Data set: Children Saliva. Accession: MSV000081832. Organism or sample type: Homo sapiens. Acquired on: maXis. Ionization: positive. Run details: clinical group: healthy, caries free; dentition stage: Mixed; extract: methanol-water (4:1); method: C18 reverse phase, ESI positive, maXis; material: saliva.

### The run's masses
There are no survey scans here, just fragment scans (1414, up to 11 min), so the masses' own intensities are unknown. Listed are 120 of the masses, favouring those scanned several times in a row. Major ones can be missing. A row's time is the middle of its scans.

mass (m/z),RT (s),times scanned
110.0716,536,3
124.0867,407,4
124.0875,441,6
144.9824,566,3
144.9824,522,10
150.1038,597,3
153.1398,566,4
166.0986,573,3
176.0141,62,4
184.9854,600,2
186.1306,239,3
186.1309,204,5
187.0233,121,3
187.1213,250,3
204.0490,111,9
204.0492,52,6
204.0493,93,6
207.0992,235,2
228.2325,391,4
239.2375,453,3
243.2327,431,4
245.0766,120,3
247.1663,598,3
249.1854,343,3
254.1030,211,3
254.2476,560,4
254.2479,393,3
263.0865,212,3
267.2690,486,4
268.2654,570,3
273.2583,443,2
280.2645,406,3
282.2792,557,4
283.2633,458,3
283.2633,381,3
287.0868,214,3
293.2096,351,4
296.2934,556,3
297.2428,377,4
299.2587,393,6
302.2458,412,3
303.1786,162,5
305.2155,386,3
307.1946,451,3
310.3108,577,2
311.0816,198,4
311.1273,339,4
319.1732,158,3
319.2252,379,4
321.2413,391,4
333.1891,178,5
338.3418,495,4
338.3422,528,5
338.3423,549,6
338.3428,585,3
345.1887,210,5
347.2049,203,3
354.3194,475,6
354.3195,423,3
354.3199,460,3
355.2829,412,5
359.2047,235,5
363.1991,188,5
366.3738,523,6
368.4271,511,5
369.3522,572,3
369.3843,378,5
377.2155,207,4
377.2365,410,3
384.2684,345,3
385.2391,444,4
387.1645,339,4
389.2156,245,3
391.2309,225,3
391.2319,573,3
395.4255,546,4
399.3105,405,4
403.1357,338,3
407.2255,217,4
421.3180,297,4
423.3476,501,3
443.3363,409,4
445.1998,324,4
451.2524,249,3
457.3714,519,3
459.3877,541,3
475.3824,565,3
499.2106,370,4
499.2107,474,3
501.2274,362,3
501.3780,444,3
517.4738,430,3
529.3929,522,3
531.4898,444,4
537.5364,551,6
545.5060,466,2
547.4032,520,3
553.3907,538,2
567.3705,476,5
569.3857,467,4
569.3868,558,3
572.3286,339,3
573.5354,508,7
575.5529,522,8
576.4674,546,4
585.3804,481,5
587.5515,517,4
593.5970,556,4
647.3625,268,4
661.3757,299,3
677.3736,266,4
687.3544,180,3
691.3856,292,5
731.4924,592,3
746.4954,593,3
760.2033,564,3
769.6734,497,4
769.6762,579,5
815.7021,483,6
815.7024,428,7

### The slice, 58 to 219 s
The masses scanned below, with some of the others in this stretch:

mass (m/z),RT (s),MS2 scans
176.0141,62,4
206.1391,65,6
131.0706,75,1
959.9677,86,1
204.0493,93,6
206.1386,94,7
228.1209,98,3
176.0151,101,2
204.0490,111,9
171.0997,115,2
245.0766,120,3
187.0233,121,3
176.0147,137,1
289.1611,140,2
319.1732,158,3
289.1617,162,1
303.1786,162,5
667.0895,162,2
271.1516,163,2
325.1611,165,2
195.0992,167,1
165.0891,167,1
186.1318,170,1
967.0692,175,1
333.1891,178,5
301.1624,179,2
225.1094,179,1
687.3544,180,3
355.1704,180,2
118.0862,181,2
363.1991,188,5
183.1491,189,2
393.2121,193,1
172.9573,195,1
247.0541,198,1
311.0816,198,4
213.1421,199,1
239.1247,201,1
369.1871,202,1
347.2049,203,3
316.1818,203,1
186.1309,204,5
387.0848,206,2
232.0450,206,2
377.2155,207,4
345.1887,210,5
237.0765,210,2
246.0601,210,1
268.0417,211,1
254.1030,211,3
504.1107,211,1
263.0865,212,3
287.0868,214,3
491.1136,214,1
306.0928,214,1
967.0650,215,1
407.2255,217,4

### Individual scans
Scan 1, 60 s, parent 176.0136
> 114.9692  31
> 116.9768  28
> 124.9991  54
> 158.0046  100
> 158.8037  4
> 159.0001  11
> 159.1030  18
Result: Likely inorganic or metal-containing ion. A better scan would help confirm this.

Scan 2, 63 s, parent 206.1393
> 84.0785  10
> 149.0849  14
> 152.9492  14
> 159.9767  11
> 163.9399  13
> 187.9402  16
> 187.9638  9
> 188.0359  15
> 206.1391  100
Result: Tentative composition C9H20NO4+. A better scan would help confirm this.

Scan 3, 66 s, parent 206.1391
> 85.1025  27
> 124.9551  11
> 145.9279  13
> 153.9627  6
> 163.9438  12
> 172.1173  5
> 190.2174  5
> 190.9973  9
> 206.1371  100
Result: Tentative composition C9H20NO4+.

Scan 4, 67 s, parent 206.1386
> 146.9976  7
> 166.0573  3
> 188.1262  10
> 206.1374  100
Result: The ion is C9H20NO4+. A better scan would help confirm this.

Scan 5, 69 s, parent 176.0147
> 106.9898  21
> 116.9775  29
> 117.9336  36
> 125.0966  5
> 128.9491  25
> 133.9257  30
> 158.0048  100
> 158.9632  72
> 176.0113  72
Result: Likely inorganic or metal-containing ion. A better scan would help confirm this.

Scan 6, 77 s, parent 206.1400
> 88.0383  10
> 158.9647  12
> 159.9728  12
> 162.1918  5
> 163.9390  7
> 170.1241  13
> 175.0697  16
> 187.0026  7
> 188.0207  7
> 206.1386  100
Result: Tentative composition C9H20NO4+. A better scan would help confirm this.

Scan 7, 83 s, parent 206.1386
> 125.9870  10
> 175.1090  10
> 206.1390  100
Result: Tentative composition C9H20NO4+. A better scan would help confirm this.

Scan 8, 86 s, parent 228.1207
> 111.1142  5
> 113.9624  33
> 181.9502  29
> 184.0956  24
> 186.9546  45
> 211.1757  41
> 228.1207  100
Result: Tentative composition C9H19NNaO4+. This ion alone may not settle the call. Much of the strong signal is not assigned to this ion.

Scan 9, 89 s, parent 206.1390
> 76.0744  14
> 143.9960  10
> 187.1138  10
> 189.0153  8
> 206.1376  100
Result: The ion is C9H20NO4+. A better scan would help confirm this.

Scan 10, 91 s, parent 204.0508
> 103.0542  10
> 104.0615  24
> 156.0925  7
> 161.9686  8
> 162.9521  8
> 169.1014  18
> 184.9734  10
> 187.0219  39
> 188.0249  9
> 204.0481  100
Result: Tentative composition C8H11FNO2S+. A better scan would help confirm this.

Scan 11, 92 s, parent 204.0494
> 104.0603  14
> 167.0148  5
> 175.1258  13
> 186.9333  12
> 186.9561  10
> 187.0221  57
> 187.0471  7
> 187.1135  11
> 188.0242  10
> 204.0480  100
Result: The ion is C8H11FNO2S+. A better scan would help confirm this.

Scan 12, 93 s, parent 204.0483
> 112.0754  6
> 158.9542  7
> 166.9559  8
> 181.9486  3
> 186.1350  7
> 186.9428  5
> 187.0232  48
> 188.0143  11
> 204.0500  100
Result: Tentatively 4-(2-Aminoethyl)benzenesulfonyl fluoride, NCCc1ccc(S(=O)(=O)F)cc1 (C8H10FNO2S, [M+H]+). Likely class: Benzene and substituted derivatives. A better scan would help confirm this.
Annotated peaks: 204.0500 precursor | 187.0232 C8H8FO2S+ (NH3 lost) | 112.0754 C6H10NO+ (C2HFOS lost)
Ranked candidates for C8H10FNO2S [M+H]+: 4-(2-Aminoethyl)benzenesulfonyl fluoride, NCCc1ccc(S(=O)(=O)F)cc1: 55% | 3-(2-aminoethyl)benzenesulfonyl fluoride, NCCc1cccc(S(=O)(=O)F)c1: 5% | not listed: 40%

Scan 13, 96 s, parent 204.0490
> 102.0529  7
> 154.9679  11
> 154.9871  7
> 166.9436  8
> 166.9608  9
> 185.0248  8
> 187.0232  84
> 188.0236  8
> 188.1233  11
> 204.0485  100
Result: Tentative composition C8H11FNO2S+.
Annotated peaks: 204.0485 precursor | 187.0232 C8H8FO2S+ (NH3 lost)

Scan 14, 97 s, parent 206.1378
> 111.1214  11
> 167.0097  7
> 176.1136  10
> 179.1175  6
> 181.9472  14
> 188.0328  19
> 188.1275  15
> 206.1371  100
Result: Tentative composition C9H20NO4+. A better scan would help confirm this.

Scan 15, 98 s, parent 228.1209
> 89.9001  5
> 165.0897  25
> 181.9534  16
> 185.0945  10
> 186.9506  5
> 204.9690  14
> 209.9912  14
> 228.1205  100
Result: The ion is C9H19NNaO4+. This ion alone may not settle the call.

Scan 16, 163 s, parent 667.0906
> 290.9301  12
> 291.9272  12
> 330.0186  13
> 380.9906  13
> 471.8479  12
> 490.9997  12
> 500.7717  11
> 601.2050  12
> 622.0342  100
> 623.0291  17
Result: Precursor loses C2H7N to 622.0342. Formula: undetermined. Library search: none.

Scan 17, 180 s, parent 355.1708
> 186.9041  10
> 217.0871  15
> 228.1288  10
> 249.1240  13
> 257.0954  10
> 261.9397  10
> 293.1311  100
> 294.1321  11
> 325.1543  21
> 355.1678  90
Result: Tentatively COCNc1nc(N(CO)COC)nc(N(COC)COC)n1 or a related isomer (C12H24N6O5, [M+Na]+). This ion alone may not settle the call.
Annotated peaks: 355.1678 precursor | 293.1311 C10H18N6NaO3+ (C2H6O2 lost) | 257.0954 C6H14N6NaO4+ (C6H10O lost) | 228.1288 C5H18N5O5+

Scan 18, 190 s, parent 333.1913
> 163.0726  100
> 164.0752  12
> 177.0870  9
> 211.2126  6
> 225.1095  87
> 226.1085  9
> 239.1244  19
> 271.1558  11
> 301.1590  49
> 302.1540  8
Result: Comes out with scan 17, and together they fit one molecule, C12H24N6O5, as [M+Na]+ there and [M+H]+ here. That would make the ion C12H25N6O5+.
Annotated peaks: 239.1244 C9H15N6O2+ | 225.1095 C10H15N3O3+• | 163.0726 C6H7N6+
Ranked candidates for C12H24N6O5 [M+H]+: COCN(COC)c1nc(NCO)nc(N(COC)COC)n1: 47% | COCNc1nc(N(CO)COC)nc(N(COC)COC)n1: 30% | not listed: 23%

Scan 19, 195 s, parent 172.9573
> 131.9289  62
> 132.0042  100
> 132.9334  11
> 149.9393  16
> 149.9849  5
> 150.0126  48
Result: Likely inorganic or metal-containing ion. A better scan would help confirm this.

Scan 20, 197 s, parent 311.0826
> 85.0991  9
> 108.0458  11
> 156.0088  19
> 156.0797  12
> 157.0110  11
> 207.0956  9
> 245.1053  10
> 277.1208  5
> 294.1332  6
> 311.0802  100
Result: [M+H]+ of C12H14N4O4S: Sulfadimethoxine, COc1cc(NS(=O)(=O)c2ccc(N)cc2)nc(OC)n1, or an isomer much like it.
Annotated peaks: 311.0802 precursor | 207.0956 C11H15N2S+ | 156.0797 C11H10N+
Ranked candidates for C12H14N4O4S [M+H]+: Sulfadimethoxine, COc1cc(NS(=O)(=O)c2ccc(N)cc2)nc(OC)n1: 44% | Sulfadoxine, COc1ncnc(NS(=O)(=O)c2ccc(N)cc2)c1OC: 9% | sulphamoprine, COc1cc(OC)nc(NS(=O)(=O)c2ccc(N)cc2)n1: 5% | not listed: 42%

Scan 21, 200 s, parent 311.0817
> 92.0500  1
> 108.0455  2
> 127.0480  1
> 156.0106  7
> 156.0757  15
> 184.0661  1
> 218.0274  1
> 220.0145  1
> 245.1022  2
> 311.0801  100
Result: [M+H]+, C12H14N4O4S, COc1cc(NS(=O)(=O)c2ccc(N)cc2)nc(OC)n1, Sulfadimethoxine [level 2].
Annotated peaks: 311.0801 precursor | 245.1022 C12H13N4O2+ (H2O2S lost) | 218.0274 C11H8NO2S+ (CH7N3O2 lost) | 156.0757 C6H10N3O2+ | 156.0106 C6H6NO2S+ | 92.0500 C6H6N+

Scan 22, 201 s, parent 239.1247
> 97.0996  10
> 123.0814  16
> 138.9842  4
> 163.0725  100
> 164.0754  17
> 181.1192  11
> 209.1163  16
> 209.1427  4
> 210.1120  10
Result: Tentative composition C11H20NaO4+. A better scan would help confirm this.
Annotated peaks: 181.1192 C9H18NaO2+ (C2H2O2 lost) | 163.0725 C8H12NaO2+ (C3H8O2 lost) | 123.0814 C8H11O+

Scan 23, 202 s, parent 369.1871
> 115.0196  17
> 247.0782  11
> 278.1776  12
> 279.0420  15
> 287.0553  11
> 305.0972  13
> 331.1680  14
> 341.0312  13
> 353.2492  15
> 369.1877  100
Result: The ion is C13H26N6NaO5+. This ion alone may not settle the call.

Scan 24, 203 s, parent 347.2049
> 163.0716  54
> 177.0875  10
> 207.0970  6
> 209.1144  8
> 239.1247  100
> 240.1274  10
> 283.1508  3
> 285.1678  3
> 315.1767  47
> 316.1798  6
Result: Tentatively COCNc1nc(N(COC)COC)nc(N(COC)COC)n1 (C13H26N6O5, [M+H]+).
Annotated peaks: 315.1767 C12H23N6O4+ (CH4O lost) | 239.1247 C11H17N3O3+• | 209.1144 C7H17N2O5+ | 207.0970 C7H15N2O5+
Ranked candidates for C13H26N6O5 [M+H]+: COCNc1nc(N(COC)COC)nc(N(COC)COC)n1: 68% | not listed: 32%

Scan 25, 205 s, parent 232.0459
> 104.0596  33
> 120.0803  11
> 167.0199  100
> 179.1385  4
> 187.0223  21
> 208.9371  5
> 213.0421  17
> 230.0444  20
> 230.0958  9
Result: C9H11FNO3S+; most likely C9H10FNO3S as [M+H]+. No structure assigned. A better scan would help confirm this.
Annotated peaks: 187.0223 C8H8FO2S+ (CH3NO lost) | 167.0199 C8H6FNS+• | 120.0803 C8H10N+
Ranked candidates for C9H10FNO3S [M+H]+: 4-(2-formamidoethyl)benzenesulfonyl fluoride, O=CNCCc1ccc(S(=O)(=O)F)cc1: 36% | not listed: 64%

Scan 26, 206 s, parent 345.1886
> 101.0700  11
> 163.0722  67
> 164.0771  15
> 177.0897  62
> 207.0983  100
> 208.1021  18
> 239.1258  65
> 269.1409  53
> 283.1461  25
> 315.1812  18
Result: Fragments with one fitting formula: 101.0700 C4H9N2O+. Formula: undetermined. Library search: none.

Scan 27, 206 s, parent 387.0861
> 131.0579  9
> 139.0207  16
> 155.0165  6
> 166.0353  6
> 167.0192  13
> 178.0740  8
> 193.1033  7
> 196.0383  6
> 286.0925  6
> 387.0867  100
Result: Tentative formulas, best first: C15H19N2O8S+, score 0.33. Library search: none.

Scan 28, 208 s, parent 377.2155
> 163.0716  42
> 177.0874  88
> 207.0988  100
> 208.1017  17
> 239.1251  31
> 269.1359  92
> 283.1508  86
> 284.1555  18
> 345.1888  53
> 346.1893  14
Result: Level 3: C14H28N6O6 | [M+H]+ | COCN(CO)c1nc(N(COC)COC)nc(N(COC)COC)n1 or isomer.
Annotated peaks: 283.1508 C11H19N6O3+ | 269.1359 C12H19N3O4+• | 239.1251 C8H19N2O6+

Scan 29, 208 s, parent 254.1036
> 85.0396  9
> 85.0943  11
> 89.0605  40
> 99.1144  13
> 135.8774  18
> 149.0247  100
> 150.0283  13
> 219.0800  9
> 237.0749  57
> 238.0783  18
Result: Tentative composition C12H16NO5+. A better scan would help confirm this.
Annotated peaks: 237.0749 C12H13O5+ (NH3 lost) | 89.0605 C4H9O2+

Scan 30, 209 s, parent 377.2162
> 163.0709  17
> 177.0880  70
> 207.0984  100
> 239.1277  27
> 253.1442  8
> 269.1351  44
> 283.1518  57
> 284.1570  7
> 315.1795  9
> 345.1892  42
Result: C14H28N6O6, [M+H]+: COCN(CO)c1nc(N(COC)COC)nc(N(COC)COC)n1 or an isomer (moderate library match).
Annotated peaks: 283.1518 C11H19N6O3+ | 269.1351 C12H19N3O4+• | 163.0709 C5H11N2O4+

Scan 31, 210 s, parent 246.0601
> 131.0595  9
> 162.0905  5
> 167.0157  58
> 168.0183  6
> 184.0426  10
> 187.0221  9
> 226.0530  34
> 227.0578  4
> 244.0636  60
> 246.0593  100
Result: The ion is C10H13FNO3S+. Likely class: Benzene and substituted derivatives.
Annotated peaks: 246.0593 precursor | 226.0530 C10H12NO3S+ (HF lost) | 187.0221 C8H8FO2S+ (C2H5NO lost) | 167.0157 C8H7O2S+ (C2H6FNO lost) | 162.0905 C10H12NO+ (HFO2S lost)

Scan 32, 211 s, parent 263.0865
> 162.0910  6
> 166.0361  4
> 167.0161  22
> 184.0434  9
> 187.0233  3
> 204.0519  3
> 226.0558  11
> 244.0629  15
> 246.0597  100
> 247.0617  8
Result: Likely 4-(2-acetamidoethyl)benzenesulfonyl fluoride, CC(=O)NCCc1ccc(S(=O)(=O)F)cc1 (C10H12FNO3S, [M+NH4]+).
Annotated peaks: 246.0597 C10H13FNO3S+ (NH3 lost) | 226.0558 C10H11FN2OS+• | 162.0910 C10H12NO+
Ranked candidates for C10H12FNO3S [M+NH4]+: 4-(2-acetamidoethyl)benzenesulfonyl fluoride, CC(=O)NCCc1ccc(S(=O)(=O)F)cc1: 73% | not listed: 27%

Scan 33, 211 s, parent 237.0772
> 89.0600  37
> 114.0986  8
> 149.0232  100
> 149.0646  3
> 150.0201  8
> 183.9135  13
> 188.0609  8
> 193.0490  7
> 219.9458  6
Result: Tentative composition C12H13O5+.
Annotated peaks: 193.0490 C10H9O4+ (C2H4O lost) | 149.0232 C8H5O3+ (C4H8O2 lost) | 89.0600 C4H9O2+
Ranked candidates: 2-[2-(2-hydroxyethoxy)ethoxycarbonyl]benzoic acid, O=C(O)c1ccccc1C(=O)OCCOCCO as [M+H-H2O]+: 30% | O=C1OCCOCCOC(=O)c2ccccc21 as [M+H]+: 6% | bis(2-hydroxyethyl) benzene-1,2-dicarboxylate, O=C(OCCO)c1ccccc1C(=O)OCCO as [M+H-H2O]+: 5% | O=C1OCCOCCOC(=O)c2ccc1cc2 as [M+H]+: 4% | 2-(2-ethenoxyethoxycarbonyl)benzoic acid, C=COCCOC(=O)c1ccccc1C(=O)O as [M+H]+: 4% | not listed: 51%

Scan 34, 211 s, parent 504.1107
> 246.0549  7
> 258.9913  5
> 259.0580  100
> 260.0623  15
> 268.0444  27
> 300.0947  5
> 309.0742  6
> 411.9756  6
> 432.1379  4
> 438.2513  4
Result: Tentative formulas, best first: C18H22N3O14+, score 0.12. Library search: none.

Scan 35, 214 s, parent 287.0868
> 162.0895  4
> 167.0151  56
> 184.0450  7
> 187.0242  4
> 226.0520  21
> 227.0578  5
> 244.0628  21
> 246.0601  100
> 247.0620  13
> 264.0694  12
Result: The ion is C12H16FN2O3S+. This ion alone may not settle the call.
Annotated peaks: 246.0601 C10H13FNO3S+ (C2H3N lost) | 226.0520 C10H12NO3S+ (C2H4FN lost) | 167.0151 C8H7O2S+

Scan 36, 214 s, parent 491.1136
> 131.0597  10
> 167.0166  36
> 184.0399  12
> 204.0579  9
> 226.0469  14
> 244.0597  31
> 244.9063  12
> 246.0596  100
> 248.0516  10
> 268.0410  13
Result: Appears at about the same time as scan 32, and together they fit one molecule, C10H12FNO3S, as [M+NH4]+ there and [2M+H]+ here. That would make the ion C20H25F2N2O6S2+.
Annotated peaks: 226.0469 C14H6F2N+ | 131.0597 C8H7N2+

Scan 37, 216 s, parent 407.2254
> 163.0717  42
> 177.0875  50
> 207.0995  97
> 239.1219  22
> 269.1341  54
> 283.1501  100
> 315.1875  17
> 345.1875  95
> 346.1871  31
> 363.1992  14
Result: Tentative composition C15H31N6O7+.
Annotated peaks: 363.1992 C13H27N6O6+ (C2H4O lost) | 345.1875 C13H25N6O5+ (C2H6O2 lost) | 315.1875 C10H27N4O7+ (C5H4N2 lost) | 283.1501 C10H23N2O7+ | 269.1341 C9H21N2O7+ | 207.0995 C8H11N6O+
Ranked candidates for C15H30N6O7 [M+H]+: COCOCN(COC)c1nc(N(CO)COC)nc(N(COC)COC)n1: 26% | not listed: 74%

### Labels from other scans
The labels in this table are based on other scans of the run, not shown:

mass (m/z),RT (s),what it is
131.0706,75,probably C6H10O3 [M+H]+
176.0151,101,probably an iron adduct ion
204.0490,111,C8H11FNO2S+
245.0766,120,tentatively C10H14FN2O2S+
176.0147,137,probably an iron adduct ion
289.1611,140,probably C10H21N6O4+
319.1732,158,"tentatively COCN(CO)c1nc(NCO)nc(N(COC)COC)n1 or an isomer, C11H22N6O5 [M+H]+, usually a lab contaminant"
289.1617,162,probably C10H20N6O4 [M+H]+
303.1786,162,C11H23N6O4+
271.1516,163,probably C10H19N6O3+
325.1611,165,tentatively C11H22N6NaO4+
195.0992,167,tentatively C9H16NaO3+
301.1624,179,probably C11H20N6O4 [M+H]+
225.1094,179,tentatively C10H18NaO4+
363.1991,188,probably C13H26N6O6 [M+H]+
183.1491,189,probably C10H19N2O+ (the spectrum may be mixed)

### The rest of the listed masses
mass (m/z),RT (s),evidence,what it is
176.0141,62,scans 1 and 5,probably an inorganic or metal-containing ion
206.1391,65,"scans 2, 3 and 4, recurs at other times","tentatively C9H20NO4+ (perhaps background, or a peak's tail)"
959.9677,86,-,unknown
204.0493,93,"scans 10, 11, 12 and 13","tentatively 4-(2-Aminoethyl)benzenesulfonyl fluoride, C8H10FNO2S [M+H]+, usually a lab contaminant"
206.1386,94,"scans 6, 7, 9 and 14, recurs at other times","tentatively C9H20NO4+ (perhaps background, or a peak's tail)"
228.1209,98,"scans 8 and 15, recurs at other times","tentatively C9H19NNaO4+ (the spectrum may be mixed) (perhaps background, or a peak's tail)"
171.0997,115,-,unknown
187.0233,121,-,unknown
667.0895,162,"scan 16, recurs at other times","unknown (perhaps background, or a peak's tail)"
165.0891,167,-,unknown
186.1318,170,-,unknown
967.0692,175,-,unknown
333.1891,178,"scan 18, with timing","probably [M+H]+ of the molecule that gives 355.1704 (tentatively COCNc1nc(N(CO)COC)nc(N(COC)COC)n1 or an isomer), usually a lab contaminant"
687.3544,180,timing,"probably [2M+Na]+ of the molecule that gives 355.1704 (tentatively COCNc1nc(N(CO)COC)nc(N(COC)COC)n1 or an isomer), usually a lab contaminant"
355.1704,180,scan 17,"tentatively COCNc1nc(N(CO)COC)nc(N(COC)COC)n1 or an isomer, C12H24N6O5 [M+Na]+, usually a lab contaminant"
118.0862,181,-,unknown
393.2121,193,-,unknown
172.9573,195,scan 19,probably an inorganic or metal-containing ion
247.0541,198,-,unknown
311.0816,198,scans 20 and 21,"Sulfadimethoxine or an isomer, C12H14N4O4S [M+H]+, often an added standard"
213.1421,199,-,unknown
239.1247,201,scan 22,tentatively C11H20NaO4+
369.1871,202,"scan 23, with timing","probably [M+Na]+ of the molecule that gives 347.2049 (tentatively COCNc1nc(N(COC)COC)nc(N(COC)COC)n1), usually a lab contaminant"
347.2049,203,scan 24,"tentatively COCNc1nc(N(COC)COC)nc(N(COC)COC)n1, C13H26N6O5 [M+H]+, usually a lab contaminant"
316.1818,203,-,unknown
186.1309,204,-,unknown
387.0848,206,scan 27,unknown
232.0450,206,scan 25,probably C9H10FNO3S [M+H]+
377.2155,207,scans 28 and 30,"tentatively COCN(CO)c1nc(N(COC)COC)nc(N(COC)COC)n1 or an isomer, C14H28N6O6 [M+H]+, usually a lab contaminant"
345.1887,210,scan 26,unknown
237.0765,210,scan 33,tentatively C12H13O5+
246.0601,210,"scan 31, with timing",probably [M+H]+ of the molecule that gives 263.0865 (likely 4-(2-acetamidoethyl)benzenesulfonyl fluoride)
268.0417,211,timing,probably [M+Na]+ of the molecule that gives 263.0865 (likely 4-(2-acetamidoethyl)benzenesulfonyl fluoride)
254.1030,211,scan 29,tentatively C12H16NO5+
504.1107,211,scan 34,unknown
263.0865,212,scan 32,"likely 4-(2-acetamidoethyl)benzenesulfonyl fluoride, C10H12FNO3S [M+NH4]+"
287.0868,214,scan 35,probably C12H16FN2O3S+
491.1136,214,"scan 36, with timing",probably [2M+H]+ of the molecule that gives 263.0865 (likely 4-(2-acetamidoethyl)benzenesulfonyl fluoride)
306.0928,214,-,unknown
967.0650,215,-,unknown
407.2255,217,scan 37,tentatively C15H31N6O7+

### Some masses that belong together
- At 180 s, 3 masses probably come from one molecule, tentatively COCNc1nc(N(CO)COC)nc(N(COC)COC)n1 or an isomer (C12H24N6O5), usually a lab contaminant: 355.1704 [M+Na]+, 333.1891 [M+H]+ and 687.3544 [2M+Na]+.
- At 203 s, 2 masses probably come from one molecule, tentatively COCNc1nc(N(COC)COC)nc(N(COC)COC)n1 (C13H26N6O5), usually a lab contaminant: 347.2049 [M+H]+ and 369.1871 [M+Na]+.
- At 212 s, 4 masses probably come from one molecule, likely 4-(2-acetamidoethyl)benzenesulfonyl fluoride (C10H12FNO3S): 263.0865 [M+NH4]+, 246.0601 [M+H]+, 268.0417 [M+Na]+ and 491.1136 [2M+H]+.